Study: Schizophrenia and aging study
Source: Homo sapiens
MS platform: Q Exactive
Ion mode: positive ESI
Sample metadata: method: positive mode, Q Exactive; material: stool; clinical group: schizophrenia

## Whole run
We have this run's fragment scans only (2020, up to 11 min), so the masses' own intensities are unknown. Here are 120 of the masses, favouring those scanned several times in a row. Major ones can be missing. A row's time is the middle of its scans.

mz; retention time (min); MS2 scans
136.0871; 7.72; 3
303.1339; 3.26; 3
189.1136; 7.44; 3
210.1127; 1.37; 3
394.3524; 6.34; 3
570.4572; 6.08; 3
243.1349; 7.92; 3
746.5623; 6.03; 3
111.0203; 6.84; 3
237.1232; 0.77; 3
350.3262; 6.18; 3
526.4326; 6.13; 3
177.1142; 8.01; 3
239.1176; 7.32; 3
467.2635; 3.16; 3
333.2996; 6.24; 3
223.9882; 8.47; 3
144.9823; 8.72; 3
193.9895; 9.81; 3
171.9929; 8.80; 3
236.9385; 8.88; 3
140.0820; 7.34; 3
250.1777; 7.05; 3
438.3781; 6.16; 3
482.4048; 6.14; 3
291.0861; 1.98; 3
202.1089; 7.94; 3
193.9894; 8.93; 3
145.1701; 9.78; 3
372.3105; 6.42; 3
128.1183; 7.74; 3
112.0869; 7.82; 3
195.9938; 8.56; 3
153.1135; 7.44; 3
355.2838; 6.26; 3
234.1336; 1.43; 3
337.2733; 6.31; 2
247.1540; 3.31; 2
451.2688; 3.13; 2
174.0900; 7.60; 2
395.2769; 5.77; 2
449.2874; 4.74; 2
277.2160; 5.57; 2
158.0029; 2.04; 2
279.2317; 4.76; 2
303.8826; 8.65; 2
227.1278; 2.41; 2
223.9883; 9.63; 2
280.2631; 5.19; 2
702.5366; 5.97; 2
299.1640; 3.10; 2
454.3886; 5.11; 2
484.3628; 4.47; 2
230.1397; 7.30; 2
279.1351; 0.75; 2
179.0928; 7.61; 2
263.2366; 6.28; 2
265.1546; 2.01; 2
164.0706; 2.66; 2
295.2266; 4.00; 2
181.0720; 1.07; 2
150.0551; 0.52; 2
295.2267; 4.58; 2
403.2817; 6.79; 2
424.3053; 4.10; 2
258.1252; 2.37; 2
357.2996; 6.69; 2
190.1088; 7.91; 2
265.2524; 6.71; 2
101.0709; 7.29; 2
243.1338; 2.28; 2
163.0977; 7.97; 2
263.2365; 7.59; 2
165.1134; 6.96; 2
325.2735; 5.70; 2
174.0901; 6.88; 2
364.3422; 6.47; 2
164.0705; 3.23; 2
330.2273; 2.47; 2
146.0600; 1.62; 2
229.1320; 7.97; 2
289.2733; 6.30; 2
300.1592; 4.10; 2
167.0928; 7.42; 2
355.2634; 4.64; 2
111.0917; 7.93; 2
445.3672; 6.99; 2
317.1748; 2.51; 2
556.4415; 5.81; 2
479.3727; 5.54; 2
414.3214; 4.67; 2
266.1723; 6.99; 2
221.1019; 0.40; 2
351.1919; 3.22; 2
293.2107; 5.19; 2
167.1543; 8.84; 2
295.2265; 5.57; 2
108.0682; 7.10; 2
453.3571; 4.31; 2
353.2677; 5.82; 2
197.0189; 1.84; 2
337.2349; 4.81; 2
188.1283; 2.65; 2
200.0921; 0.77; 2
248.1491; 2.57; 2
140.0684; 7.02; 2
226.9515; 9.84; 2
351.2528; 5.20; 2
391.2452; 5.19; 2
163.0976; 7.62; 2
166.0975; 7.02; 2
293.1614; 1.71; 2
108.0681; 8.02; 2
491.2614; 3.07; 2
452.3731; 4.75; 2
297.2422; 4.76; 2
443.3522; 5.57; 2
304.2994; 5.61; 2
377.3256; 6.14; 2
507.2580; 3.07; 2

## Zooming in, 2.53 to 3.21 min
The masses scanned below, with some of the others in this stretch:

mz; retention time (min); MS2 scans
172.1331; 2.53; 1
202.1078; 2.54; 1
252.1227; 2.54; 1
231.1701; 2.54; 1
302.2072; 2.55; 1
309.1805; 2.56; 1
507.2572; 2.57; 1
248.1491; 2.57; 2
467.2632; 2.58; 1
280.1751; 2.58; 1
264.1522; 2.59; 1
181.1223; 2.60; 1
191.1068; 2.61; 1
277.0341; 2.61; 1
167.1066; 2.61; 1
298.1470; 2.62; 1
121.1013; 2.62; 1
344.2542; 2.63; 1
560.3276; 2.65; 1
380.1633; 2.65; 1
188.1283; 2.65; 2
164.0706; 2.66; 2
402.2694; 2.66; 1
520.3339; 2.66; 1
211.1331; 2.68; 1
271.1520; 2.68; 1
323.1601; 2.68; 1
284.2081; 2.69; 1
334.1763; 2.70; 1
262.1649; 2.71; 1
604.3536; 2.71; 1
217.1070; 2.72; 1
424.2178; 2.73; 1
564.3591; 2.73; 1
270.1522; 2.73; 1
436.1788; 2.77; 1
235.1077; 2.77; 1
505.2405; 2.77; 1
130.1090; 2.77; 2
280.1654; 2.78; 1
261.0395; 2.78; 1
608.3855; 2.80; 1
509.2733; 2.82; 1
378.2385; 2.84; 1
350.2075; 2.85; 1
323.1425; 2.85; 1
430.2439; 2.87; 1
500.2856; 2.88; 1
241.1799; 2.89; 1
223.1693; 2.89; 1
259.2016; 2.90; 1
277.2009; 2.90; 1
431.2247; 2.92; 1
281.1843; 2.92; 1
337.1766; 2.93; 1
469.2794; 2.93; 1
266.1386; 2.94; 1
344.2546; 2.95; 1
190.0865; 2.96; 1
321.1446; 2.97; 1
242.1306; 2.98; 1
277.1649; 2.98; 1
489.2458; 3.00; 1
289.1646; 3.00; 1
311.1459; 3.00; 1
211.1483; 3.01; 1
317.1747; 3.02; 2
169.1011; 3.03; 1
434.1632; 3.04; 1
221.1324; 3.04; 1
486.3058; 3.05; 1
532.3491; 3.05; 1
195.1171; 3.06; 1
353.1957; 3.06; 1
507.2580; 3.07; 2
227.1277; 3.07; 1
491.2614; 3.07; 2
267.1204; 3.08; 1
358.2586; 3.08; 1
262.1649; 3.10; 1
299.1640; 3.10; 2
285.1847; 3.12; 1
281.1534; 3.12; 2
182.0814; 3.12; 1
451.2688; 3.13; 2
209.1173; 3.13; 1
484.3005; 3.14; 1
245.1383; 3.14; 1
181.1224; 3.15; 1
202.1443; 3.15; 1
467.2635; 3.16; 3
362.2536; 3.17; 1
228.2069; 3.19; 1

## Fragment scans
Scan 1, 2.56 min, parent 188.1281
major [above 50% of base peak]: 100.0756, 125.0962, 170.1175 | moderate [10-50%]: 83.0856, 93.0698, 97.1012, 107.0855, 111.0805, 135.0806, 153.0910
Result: Composition C9H18NO3+; not identified further.
Annotated peaks: 83.0856: C6H11+ (C3H7NO3 lost); 93.0698: C7H9+; 97.1012: C7H13+ (C2H5NO3 lost); 100.0756: C5H10NO+ (C4H8O2 lost); 107.0855: C8H11+; 111.0805: C7H11O+ (C2H7NO2 lost); 125.0962: C8H13O+ (CH5NO2 lost); 135.0806: C9H11O+ (2 H2O + NH3 lost); 153.0910: C9H13O2+ (H2O + NH3 lost); 170.1175: C9H16NO2+ (H2O lost)

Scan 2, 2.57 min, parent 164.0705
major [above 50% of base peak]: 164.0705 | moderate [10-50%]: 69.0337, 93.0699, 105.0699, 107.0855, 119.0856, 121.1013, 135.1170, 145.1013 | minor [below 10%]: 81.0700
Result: Composition C9H10NO2+; not identified further.

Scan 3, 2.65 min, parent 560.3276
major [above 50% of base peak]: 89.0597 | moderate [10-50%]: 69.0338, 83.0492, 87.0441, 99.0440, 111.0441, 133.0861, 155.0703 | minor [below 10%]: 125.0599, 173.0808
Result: Ion C24H50NO13+, likely [M+NH4]+ of C24H46O13; structure open.
Annotated peaks: 69.0338: C4H5O+; 83.0492: C5H7O+; 87.0441: C4H7O2+; 89.0597: C4H9O2+; 99.0440: C5H7O2+; 111.0441: C6H7O2+; 125.0599: C7H9O2+; 133.0861: C6H13O3+; 155.0703: C8H11O3+; 173.0808: C8H13O4+

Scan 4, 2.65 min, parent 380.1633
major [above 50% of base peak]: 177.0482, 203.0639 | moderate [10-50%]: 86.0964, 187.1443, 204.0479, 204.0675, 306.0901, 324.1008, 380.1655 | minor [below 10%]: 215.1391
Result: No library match. Formula candidates: C18H26N3O4S+ 0.69. If right, neutral C18H25N3O4S, [M+H]+. If C18H26N3O4S+: assigned ions: 324.1008 C14H18N3O4S+, 306.0901 C14H16N3O3S+, 215.1391 C10H19N2O3+, 204.0479 C11H10NOS+, 203.0639 C11H11N2S+, 187.1443 C9H19N2O2+, 177.0482 C9H9N2S+, 86.0964 C5H12N+. Mass differences fit C4H8 to 324.1008.

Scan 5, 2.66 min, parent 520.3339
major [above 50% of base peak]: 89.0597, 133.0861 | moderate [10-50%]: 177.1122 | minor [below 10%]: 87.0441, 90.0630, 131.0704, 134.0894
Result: Neutral formula C22H46O12 ([M+NH4]+); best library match undecaethylene glycol, SMILES OCCOCCOCCOCCOCCOCCOCCOCCOCCOCCOCCO. Belongs to Organooxygen compounds.
Annotated peaks: 87.0441: C4H7O2+; 89.0597: C4H9O2+ from *CCOCCO; 131.0704: C6H11O3+; 133.0861: C6H13O3+ from *CCOCCOCCO; 177.1122: C8H17O4+ from *CCOCCOCCOCCO

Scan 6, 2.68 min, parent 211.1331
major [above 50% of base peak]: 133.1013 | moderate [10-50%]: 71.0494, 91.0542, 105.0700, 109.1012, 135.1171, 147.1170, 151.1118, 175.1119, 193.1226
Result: Tentative: Jasmonic acid (C12H18O3, [M+H]+), CCC=CCC1C(=O)CCC1CC(=O)O, or a close isomer. Belongs to Lipids and lipid-like molecules > Fatty Acyls.
Annotated peaks: 71.0494: C4H7O+ (C8H12O2 lost); 91.0542: C7H7+ (C5H12O3 lost); 105.0700: C8H9+ (C4H10O3 lost); 109.1012: C8H13+ (C4H6O3 lost); 133.1013: C10H13+ (C2H6O3 lost); 147.1170: C11H15+ (CH2O2 + H2O lost); 151.1118: C10H15O+ (C2H4O2 lost); 175.1119: C12H15O+ (2 H2O lost); 193.1226: C12H17O2+ (H2O lost)

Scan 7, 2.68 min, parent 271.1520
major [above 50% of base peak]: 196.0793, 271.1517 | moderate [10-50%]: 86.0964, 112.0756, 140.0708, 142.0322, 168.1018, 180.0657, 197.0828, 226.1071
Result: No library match. No confident formula. Low-mass fragments fit 112.0756 C6H10NO+, 86.0964 C5H12N+.

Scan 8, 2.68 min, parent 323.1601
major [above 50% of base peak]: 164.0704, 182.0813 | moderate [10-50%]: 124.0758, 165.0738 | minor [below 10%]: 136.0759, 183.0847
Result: Ion formula probably C16H23N2O5+.
Annotated peaks: 124.0758: C7H10NO+ (C9H13NO4 lost); 136.0759: C8H10NO+ (C8H13NO4 lost); 164.0704: C9H10NO2+ (C7H13NO3 lost); 182.0813: C9H12NO3+ (C7H11NO2 lost)

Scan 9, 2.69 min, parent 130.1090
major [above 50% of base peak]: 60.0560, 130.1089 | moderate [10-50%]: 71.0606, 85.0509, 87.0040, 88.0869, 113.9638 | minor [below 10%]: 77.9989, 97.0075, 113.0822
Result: Composition C4H12N5+; not identified further. Likely class: Organonitrogen compounds.
Annotated peaks: 71.0606: C3H7N2+ (CH5N3 lost); 88.0869: C3H10N3+ (CH2N2 lost); 113.0822: C4H9N4+ (NH3 lost); 130.1089: C4H12N5+ (precursor)

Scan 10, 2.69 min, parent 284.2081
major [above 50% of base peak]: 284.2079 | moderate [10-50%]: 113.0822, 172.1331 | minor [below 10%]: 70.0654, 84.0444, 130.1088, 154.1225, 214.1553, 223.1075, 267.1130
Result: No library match. Formula candidates: C13H26N5O2+ 0.28. Low-mass fragments fit 113.0822 C4H9N4+, 84.0444 C4H6NO+, 70.0654 C4H8N+.

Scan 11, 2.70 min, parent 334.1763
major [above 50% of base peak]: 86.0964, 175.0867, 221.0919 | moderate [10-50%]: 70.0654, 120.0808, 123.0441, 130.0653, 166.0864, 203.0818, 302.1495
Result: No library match. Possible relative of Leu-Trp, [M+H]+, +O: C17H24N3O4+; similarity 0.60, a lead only. Formula candidates: C17H24N3O4+ 0.49. Mass differences fit CH4O to 302.1495. Low-mass fragments fit 166.0864 C9H12NO2+, 130.0653 C9H8N+, 123.0441 C7H7O2+, 120.0808 C8H10N+, 86.0964 C5H12N+, 70.0654 C4H8N+.

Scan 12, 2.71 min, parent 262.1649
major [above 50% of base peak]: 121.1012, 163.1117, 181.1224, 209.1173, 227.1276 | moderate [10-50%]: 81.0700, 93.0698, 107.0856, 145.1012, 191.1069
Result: Composition C12H24NO5+; not identified further.
Annotated peaks: 81.0700: C6H9+ (C6H15NO5 lost); 93.0698: C7H9+; 107.0856: C8H11+; 121.1012: C9H13+; 145.1012: C11H13+; 163.1117: C11H15O+; 181.1224: C11H17O2+; 191.1069: C12H15O2+; 209.1173: C12H17O3+ (2 H2O + NH3 lost); 227.1276: C12H19O4+ (H2O + NH3 lost)

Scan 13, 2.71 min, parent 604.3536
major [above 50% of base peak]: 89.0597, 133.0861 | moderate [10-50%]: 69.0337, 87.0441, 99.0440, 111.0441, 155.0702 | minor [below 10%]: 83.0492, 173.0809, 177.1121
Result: Ion C26H54NO14+, likely [M+NH4]+ of C26H50O14; structure open.
Annotated peaks: 69.0337: C4H5O+; 83.0492: C5H7O+; 87.0441: C4H7O2+; 89.0597: C4H9O2+; 99.0440: C5H7O2+; 111.0441: C6H7O2+; 133.0861: C6H13O3+; 155.0702: C8H11O3+; 173.0809: C8H13O4+; 177.1121: C8H17O4+

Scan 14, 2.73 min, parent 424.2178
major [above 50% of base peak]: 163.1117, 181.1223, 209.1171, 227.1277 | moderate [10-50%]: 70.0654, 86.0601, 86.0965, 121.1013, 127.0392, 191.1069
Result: Ion formula probably C18H34NO10+.
Annotated peaks: 121.1013: C9H13+; 127.0392: C6H7O3+; 163.1117: C11H15O+; 181.1223: C11H17O2+; 191.1069: C12H15O2+; 209.1171: C12H17O3+; 227.1277: C12H19O4+ (C6H15NO6 lost)

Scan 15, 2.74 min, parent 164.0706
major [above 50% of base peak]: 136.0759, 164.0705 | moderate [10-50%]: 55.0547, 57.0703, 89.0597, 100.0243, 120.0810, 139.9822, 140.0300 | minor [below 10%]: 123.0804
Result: Composition C9H10NO2+; not identified further.
Annotated peaks: 55.0547: C4H7+ (C5H3NO2 lost); 120.0810: C8H10N+ (CO2 lost); 136.0759: C8H10NO+ (CO lost); 164.0705: C9H10NO2+ (precursor)
Candidates for C9H11NO3 [M+H-H2O]+, with the chance of each: Tyrosine, NC(Cc1ccc(O)cc1)C(=O)O 0.15; none of these 0.85

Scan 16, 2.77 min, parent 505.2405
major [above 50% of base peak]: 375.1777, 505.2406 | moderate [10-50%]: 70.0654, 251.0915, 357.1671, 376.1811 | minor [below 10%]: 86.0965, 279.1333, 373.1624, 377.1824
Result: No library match. No confident formula. Low-mass fragments fit 86.0965 C5H12N+, 70.0654 C4H8N+.

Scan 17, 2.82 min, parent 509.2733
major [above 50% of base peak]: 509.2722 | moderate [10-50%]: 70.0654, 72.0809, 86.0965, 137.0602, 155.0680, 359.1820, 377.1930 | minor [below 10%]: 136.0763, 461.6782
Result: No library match. No confident formula. Low-mass fragments fit 137.0602 C8H9O2+, 86.0965 C5H12N+, 72.0809 C4H10N+, 70.0654 C4H8N+.

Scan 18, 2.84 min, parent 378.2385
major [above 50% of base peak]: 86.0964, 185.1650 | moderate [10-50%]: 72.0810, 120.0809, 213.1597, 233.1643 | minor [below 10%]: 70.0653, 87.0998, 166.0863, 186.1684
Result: Ion C20H32N3O4+, likely [M+H]+ of C20H31N3O4; structure open. Likely class: Polypeptides.
Annotated peaks: 70.0653: C4H8N+; 72.0810: C4H10N+; 86.0964: C5H12N+; 120.0809: C8H10N+; 166.0863: C9H12NO2+; 185.1650: C10H21N2O+ (C10H11NO3 lost); 213.1597: C11H21N2O2+ (C9H11NO2 lost); 233.1643: C14H21N2O+ (C6H11NO3 lost)
Candidates for C20H31N3O4 [M+H]+, with the chance of each: Val-Leu-Phe, CC(C)CC(NC(=O)C(N)C(C)C)C(=O)NC(Cc1ccccc1)C(=O)O 0.19; Val-Ile-Phe, CCC(C)C(NC(=O)C(N)C(C)C)C(=O)NC(Cc1ccccc1)C(=O)O 0.08; none of these 0.73

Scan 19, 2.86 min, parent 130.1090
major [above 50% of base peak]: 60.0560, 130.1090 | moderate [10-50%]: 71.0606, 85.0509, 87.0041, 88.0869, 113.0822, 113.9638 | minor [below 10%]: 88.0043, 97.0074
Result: Ion C4H12N5+, likely [M+H]+ of C4H11N5; structure open. Likely class: Organonitrogen compounds.
Annotated peaks: 71.0606: C3H7N2+ (CH5N3 lost); 88.0869: C3H10N3+ (CH2N2 lost); 113.0822: C4H9N4+ (NH3 lost); 130.1090: C4H12N5+ (precursor)

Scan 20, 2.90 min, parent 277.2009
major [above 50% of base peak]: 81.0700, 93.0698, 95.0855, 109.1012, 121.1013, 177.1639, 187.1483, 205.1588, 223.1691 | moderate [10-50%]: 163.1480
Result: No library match. No confident formula. Mass differences fit 3 H2O to 223.1691.

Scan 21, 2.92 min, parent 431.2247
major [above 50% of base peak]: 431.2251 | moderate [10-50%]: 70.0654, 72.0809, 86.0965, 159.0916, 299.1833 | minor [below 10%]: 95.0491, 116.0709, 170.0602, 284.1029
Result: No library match. Formula candidates: C17H31N6O7+ 0.12. Mass differences fit C5H8O4 to 299.1833. Low-mass fragments fit 159.0916 C10H11N2+, 116.0709 C5H10NO2+, 95.0491 C6H7O+, 86.0965 C5H12N+, 72.0809 C4H10N+, 70.0654 C4H8N+.

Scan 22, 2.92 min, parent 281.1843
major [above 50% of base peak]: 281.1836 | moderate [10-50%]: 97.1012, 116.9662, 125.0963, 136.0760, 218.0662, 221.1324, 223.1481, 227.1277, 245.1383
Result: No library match. No confident formula. Low-mass fragments fit 125.0963 C8H13O+, 97.1012 C7H13+.

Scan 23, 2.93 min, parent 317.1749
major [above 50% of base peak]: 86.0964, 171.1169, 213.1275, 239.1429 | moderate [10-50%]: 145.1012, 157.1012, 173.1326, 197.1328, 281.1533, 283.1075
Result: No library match. No confident formula. Mass differences fit 2 H2O to 281.1533, C6H10O4 to 171.1169. Low-mass fragments fit 173.1326 C13H17+, 171.1169 C13H15+, 157.1012 C12H13+, 145.1012 C11H13+, 86.0964 C5H12N+.

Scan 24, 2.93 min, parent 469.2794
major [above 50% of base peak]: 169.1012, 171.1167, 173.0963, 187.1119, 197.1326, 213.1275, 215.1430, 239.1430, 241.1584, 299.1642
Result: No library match. No confident formula. Low-mass fragments fit 171.1167 C13H15+, 169.1012 C13H13+.

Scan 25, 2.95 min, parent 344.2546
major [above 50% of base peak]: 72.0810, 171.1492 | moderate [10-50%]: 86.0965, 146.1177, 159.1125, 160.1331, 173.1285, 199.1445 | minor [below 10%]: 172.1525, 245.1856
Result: Ion C17H34N3O4+, likely [M+H]+ of C17H33N3O4; structure open. Likely class: Polypeptides.
Annotated peaks: 72.0810: C4H10N+; 86.0965: C5H12N+; 146.1177: C7H16NO2+ (C10H18N2O2 lost); 159.1125: C7H15N2O2+ (C10H19NO2 lost); 160.1331: C8H18NO2+ (C9H16N2O2 lost); 171.1492: C9H19N2O+ (C8H15NO3 lost); 173.1285: C8H17N2O2+ (C9H17NO2 lost); 199.1445: C10H19N2O2+ (C7H15NO2 lost); 245.1856: C12H25N2O3+ (C5H9NO lost)
Candidates for C17H33N3O4 [M+H]+, with the chance of each: CCC(C)C(NC(=O)C(NC(=O)C(N)C(C)C)C(C)C)C(=O)OC (in silico) 0.10; none of these 0.90

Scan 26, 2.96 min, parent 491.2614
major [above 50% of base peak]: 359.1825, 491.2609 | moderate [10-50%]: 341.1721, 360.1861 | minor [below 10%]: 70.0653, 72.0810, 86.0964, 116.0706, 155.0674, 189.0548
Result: Ion formula probably C25H40NaO8+.
Annotated peaks: 155.0674: C6H12NaO3+; 189.0548: C11H9O3+; 341.1721: C19H26NaO4+ (C6H14O4 lost); 359.1825: C19H28NaO5+ (C6H12O3 lost); 491.2609: C25H40NaO8+ (precursor)

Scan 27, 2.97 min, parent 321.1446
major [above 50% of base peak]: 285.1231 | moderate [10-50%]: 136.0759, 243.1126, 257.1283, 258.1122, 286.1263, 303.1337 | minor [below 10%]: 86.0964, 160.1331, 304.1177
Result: Ion C16H21N2O5+, likely [M+H]+ of C16H20N2O5; structure open.
Annotated peaks: 86.0964: C5H12N+; 136.0759: C8H10NO+ (C8H11NO4 lost); 243.1126: C14H15N2O2+ (C2H6O3 lost); 257.1283: C15H17N2O2+ (CH2O2 + H2O lost); 258.1122: C15H16NO3+ (CH5NO2 lost); 285.1231: C16H17N2O3+ (2 H2O lost); 303.1337: C16H19N2O4+ (H2O lost); 304.1177: C16H18NO5+ (NH3 lost)

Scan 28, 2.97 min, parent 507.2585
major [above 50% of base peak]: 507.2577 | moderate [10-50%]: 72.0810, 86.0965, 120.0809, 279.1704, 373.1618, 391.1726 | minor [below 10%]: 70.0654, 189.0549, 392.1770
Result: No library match. No confident formula. Low-mass fragments fit 120.0809 C8H10N+, 86.0965 C5H12N+, 72.0810 C4H10N+, 70.0654 C4H8N+.

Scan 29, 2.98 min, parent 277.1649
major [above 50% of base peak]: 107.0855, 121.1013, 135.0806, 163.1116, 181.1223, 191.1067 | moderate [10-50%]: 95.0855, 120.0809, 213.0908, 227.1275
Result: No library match. No confident formula. Low-mass fragments fit 120.0809 C8H10N+, 95.0855 C7H11+.

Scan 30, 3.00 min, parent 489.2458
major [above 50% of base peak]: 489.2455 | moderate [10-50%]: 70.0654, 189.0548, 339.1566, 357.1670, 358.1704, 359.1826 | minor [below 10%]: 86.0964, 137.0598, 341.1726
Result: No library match. No confident formula. Low-mass fragments fit 137.0598 C8H9O2+, 86.0964 C5H12N+, 70.0654 C4H8N+.

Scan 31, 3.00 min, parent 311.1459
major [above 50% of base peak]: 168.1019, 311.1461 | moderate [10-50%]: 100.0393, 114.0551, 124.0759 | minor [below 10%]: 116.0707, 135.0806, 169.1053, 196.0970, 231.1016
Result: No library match. No confident formula. Low-mass fragments fit 168.1019 C9H14NO2+, 135.0806 C9H11O+, 116.0707 C5H10NO2+, 114.0551 C5H8NO2+, 100.0393 C4H6NO2+.

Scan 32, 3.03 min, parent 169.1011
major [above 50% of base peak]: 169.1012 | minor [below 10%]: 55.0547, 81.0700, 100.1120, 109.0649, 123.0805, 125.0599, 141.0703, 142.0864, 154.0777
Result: Ion formula probably C13H13+.

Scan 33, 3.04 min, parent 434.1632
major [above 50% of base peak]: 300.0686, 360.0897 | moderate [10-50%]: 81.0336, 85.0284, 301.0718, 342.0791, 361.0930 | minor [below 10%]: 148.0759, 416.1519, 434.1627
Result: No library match. Formula candidates: C22H28NO6S+ 0.44. Low-mass fragments fit 85.0284 C4H5O2+, 81.0336 C5H5O+.

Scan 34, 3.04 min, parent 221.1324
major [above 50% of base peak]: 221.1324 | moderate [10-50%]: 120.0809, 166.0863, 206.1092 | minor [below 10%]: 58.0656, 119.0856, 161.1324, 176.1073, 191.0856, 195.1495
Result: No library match. No confident formula. Low-mass fragments fit 58.0656 C3H8N+.

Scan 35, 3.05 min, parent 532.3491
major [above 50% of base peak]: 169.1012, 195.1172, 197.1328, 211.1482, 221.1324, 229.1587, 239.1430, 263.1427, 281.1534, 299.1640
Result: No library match. Formula candidates: C27H50NO9+ 0.10. Low-mass fragments fit 169.1012 C13H13+.

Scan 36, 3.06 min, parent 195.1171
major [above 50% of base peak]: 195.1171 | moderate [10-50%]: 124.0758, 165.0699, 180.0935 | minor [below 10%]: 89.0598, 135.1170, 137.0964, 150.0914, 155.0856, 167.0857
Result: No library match. No confident formula. Mass differences fit C2H4 to 167.0857. Low-mass fragments fit 167.0857 C13H11+, 155.0856 C12H11+, 89.0598 C4H9O2+.

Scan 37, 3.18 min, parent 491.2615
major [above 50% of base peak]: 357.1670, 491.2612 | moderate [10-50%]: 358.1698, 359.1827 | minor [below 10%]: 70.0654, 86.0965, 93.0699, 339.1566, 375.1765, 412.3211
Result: Ion C25H40NaO8+, likely [M+Na]+ of C25H40O8; structure open. A better scan would help confirm this.
Annotated peaks: 357.1670: C19H26NaO5+ (C6H14O3 lost); 359.1827: C19H28NaO5+ (C6H12O3 lost); 491.2612: C25H40NaO8+ (precursor)

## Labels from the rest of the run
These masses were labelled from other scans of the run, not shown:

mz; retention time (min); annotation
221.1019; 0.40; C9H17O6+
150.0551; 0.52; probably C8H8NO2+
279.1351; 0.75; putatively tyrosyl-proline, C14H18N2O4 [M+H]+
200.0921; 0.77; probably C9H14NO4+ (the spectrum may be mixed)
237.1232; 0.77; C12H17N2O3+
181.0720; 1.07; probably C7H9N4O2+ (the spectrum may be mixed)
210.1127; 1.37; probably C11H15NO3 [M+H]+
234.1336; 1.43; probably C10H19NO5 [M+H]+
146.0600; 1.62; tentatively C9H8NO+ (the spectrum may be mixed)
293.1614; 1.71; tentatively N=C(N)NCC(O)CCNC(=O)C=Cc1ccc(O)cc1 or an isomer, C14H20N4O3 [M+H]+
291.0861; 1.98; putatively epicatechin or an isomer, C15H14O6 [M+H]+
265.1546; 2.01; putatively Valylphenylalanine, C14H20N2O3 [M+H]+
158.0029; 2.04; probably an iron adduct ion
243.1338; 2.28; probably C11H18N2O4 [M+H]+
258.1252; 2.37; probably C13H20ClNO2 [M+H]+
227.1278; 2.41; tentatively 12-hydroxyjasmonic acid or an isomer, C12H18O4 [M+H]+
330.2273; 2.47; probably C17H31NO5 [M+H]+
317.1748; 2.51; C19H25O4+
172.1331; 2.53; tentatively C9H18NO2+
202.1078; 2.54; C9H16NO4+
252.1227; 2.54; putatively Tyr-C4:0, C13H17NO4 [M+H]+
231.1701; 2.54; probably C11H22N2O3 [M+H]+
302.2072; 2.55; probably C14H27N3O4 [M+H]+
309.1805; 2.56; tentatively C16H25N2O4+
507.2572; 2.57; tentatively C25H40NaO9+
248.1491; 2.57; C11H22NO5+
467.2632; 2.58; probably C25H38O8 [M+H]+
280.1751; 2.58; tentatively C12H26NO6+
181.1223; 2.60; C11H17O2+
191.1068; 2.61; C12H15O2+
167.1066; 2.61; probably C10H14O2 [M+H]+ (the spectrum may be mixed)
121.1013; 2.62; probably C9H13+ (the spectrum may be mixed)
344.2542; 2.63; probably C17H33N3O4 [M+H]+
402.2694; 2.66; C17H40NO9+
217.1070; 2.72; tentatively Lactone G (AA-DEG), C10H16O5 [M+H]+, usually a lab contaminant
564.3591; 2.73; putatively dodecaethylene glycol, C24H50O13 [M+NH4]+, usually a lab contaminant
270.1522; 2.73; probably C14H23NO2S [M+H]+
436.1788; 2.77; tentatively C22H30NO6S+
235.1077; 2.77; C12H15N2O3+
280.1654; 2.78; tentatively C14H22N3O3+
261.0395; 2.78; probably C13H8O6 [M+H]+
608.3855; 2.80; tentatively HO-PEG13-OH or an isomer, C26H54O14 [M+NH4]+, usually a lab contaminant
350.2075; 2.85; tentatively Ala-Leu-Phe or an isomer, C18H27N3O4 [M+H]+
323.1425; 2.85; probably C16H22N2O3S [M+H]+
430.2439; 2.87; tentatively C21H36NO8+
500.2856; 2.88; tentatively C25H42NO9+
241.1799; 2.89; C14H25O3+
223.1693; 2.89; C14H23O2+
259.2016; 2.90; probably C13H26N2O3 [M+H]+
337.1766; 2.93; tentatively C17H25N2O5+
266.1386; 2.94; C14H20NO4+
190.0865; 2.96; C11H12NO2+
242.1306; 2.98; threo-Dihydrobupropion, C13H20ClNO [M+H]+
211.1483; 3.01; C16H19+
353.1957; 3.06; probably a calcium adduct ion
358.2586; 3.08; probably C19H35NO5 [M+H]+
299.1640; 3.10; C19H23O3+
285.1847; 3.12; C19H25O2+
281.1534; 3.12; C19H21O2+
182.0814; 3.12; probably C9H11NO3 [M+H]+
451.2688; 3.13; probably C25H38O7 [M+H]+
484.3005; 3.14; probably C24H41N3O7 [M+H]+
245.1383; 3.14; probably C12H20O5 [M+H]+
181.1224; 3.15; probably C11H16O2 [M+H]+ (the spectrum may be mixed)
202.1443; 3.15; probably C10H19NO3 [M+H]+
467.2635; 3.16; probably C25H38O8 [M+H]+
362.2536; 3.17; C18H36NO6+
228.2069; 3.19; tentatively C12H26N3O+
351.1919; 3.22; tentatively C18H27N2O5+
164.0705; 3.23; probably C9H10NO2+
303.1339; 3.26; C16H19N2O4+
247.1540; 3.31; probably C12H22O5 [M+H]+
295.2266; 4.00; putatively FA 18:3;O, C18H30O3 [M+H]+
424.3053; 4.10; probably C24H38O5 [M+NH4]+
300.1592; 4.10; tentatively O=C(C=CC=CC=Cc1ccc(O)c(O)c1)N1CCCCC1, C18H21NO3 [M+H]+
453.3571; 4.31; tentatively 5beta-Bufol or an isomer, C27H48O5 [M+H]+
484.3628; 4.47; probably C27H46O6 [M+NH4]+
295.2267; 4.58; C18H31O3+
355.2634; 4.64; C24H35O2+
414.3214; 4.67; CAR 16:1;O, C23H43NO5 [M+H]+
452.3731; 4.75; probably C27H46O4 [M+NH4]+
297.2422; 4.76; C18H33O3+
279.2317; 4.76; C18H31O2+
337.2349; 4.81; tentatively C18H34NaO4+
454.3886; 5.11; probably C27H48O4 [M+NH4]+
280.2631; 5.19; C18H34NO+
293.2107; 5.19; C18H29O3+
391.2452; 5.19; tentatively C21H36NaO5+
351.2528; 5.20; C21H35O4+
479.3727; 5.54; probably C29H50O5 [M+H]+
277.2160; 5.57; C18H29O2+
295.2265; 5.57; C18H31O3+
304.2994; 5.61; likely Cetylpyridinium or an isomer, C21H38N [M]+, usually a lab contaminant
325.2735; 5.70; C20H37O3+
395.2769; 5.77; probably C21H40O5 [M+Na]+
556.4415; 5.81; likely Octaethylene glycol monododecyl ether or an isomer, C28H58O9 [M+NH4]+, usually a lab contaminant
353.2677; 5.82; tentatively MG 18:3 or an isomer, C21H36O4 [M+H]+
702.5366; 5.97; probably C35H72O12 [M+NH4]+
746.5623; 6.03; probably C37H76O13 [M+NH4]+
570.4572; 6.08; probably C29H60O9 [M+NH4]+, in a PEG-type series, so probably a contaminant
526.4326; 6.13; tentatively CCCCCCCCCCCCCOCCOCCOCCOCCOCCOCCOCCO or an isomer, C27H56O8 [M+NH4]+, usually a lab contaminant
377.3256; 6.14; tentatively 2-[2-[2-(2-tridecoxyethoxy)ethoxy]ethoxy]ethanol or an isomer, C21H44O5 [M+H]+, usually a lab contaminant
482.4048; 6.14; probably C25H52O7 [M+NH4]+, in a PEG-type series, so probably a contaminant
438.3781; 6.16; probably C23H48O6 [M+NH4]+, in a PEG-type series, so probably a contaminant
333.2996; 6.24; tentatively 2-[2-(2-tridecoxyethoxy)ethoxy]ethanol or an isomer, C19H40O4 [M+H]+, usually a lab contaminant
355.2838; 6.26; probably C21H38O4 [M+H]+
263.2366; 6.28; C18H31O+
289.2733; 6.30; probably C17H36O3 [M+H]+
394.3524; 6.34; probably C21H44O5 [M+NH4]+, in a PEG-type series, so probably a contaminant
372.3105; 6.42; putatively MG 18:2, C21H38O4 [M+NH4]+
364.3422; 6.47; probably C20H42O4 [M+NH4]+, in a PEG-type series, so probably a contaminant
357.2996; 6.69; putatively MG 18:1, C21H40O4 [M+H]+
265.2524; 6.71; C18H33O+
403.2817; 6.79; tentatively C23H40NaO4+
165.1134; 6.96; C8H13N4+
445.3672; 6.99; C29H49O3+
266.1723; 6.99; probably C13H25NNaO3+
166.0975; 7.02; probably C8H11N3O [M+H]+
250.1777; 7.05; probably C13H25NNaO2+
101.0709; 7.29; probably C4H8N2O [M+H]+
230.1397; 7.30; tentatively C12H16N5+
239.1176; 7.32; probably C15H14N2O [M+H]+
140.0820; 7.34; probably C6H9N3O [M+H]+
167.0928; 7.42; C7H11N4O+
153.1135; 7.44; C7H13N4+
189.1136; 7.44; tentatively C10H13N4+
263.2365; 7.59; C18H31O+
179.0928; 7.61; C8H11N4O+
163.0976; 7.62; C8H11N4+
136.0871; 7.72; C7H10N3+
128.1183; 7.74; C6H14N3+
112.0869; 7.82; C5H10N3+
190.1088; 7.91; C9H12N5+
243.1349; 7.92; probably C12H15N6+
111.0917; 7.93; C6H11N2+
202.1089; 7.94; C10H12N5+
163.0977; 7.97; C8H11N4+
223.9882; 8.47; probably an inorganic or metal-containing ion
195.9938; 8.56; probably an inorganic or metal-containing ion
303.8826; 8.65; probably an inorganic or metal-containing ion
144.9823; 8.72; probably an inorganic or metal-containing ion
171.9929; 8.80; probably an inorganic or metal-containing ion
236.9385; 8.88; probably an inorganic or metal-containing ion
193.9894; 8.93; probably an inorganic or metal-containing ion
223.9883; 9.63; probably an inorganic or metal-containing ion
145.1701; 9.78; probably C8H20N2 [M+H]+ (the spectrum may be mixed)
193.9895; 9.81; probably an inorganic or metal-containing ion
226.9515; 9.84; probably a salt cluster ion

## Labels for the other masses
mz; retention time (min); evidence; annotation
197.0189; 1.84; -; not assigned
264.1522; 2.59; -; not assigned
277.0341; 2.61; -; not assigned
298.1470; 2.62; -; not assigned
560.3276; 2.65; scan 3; probably C24H46O13 [M+NH4]+
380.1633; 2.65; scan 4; not assigned
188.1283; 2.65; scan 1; C9H18NO3+
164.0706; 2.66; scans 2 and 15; probably C9H10NO2+
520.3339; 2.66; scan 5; putatively undecaethylene glycol, C22H46O12 [M+NH4]+, usually a lab contaminant
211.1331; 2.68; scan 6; tentatively Jasmonic acid or an isomer, C12H18O3 [M+H]+
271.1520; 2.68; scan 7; not assigned
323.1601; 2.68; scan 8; tentatively C16H23N2O5+
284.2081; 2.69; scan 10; not assigned
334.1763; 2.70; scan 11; not assigned
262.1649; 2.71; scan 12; C12H24NO5+
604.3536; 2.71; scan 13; probably C26H50O14 [M+NH4]+
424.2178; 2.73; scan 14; tentatively C18H34NO10+
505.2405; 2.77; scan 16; not assigned
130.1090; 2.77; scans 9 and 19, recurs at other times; probably C4H11N5 [M+H]+ (perhaps background, or a peak's tail)
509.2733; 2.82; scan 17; not assigned
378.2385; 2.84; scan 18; probably C20H31N3O4 [M+H]+
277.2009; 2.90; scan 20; not assigned
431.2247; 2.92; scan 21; not assigned
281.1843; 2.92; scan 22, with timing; probably [M+Na]+ of the molecule that gives 259.2016 (C13H26N2O3)
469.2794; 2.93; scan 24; not assigned
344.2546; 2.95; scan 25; probably C17H33N3O4 [M+H]+
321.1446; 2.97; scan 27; probably C16H20N2O5 [M+H]+
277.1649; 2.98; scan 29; not assigned
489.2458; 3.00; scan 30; not assigned
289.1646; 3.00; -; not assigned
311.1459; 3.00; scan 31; not assigned
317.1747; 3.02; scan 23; not assigned
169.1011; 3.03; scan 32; tentatively C13H13+
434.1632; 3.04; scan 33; not assigned
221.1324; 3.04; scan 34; not assigned
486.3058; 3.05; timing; probably [M+NH4]+ of the molecule that gives 491.2614 (C25H40O8)
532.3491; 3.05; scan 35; not assigned
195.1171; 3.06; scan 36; not assigned
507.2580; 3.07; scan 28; not assigned
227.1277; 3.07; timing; probably [M+H-H2O]+ of the molecule that gives 245.1383 (C12H20O5)
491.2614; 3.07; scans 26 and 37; probably C25H40O8 [M+Na]+
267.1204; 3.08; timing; probably [M+Na]+ of the molecule that gives 245.1383 (C12H20O5)
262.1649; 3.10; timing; probably [M+NH4]+ of the molecule that gives 245.1383 (C12H20O5)
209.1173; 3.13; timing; probably [M+H-2H2O]+ of the molecule that gives 245.1383 (C12H20O5)
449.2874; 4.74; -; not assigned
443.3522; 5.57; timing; probably [M+H-2H2O]+ of the molecule that gives 479.3727 (C29H50O5)
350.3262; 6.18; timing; probably [M+NH4]+ of the molecule that gives 333.2996 (tentatively 2-[2-(2-tridecoxyethoxy)ethoxy]ethanol or an isomer), usually a lab contaminant
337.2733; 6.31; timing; probably [M+H-H2O]+ of the molecule that gives 355.2838 (C21H38O4)
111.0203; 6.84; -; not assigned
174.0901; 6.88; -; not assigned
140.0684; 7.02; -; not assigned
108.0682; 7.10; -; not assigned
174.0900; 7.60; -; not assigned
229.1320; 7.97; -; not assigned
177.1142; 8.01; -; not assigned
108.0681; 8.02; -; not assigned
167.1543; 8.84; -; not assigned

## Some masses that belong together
- At 2.90 min, 2 masses probably come from one molecule, C13H26N2O3: 259.2016 [M+H]+ and 281.1843 [M+Na]+.
- At 3.07 min, 2 masses probably come from one molecule, C25H40O8: 491.2614 [M+Na]+ and 486.3058 [M+NH4]+.
- At 3.14 min, 5 masses probably come from one molecule, C12H20O5: 245.1383 [M+H]+, 267.1204 [M+Na]+, 262.1649 [M+NH4]+, 227.1277 [M+H-H2O]+ and 209.1173 [M+H-2H2O]+.
- At 5.54 min, 2 masses probably come from one molecule, C29H50O5: 479.3727 [M+H]+ and 443.3522 [M+H-2H2O]+.
- At 6.24 min, 2 masses probably come from one molecule, tentatively 2-[2-(2-tridecoxyethoxy)ethoxy]ethanol or an isomer (C19H40O4), usually a lab contaminant: 333.2996 [M+H]+ and 350.3262 [M+NH4]+.
- At 6.26 min, 2 masses probably come from one molecule, C21H38O4: 355.2838 [M+H]+ and 337.2733 [M+H-H2O]+.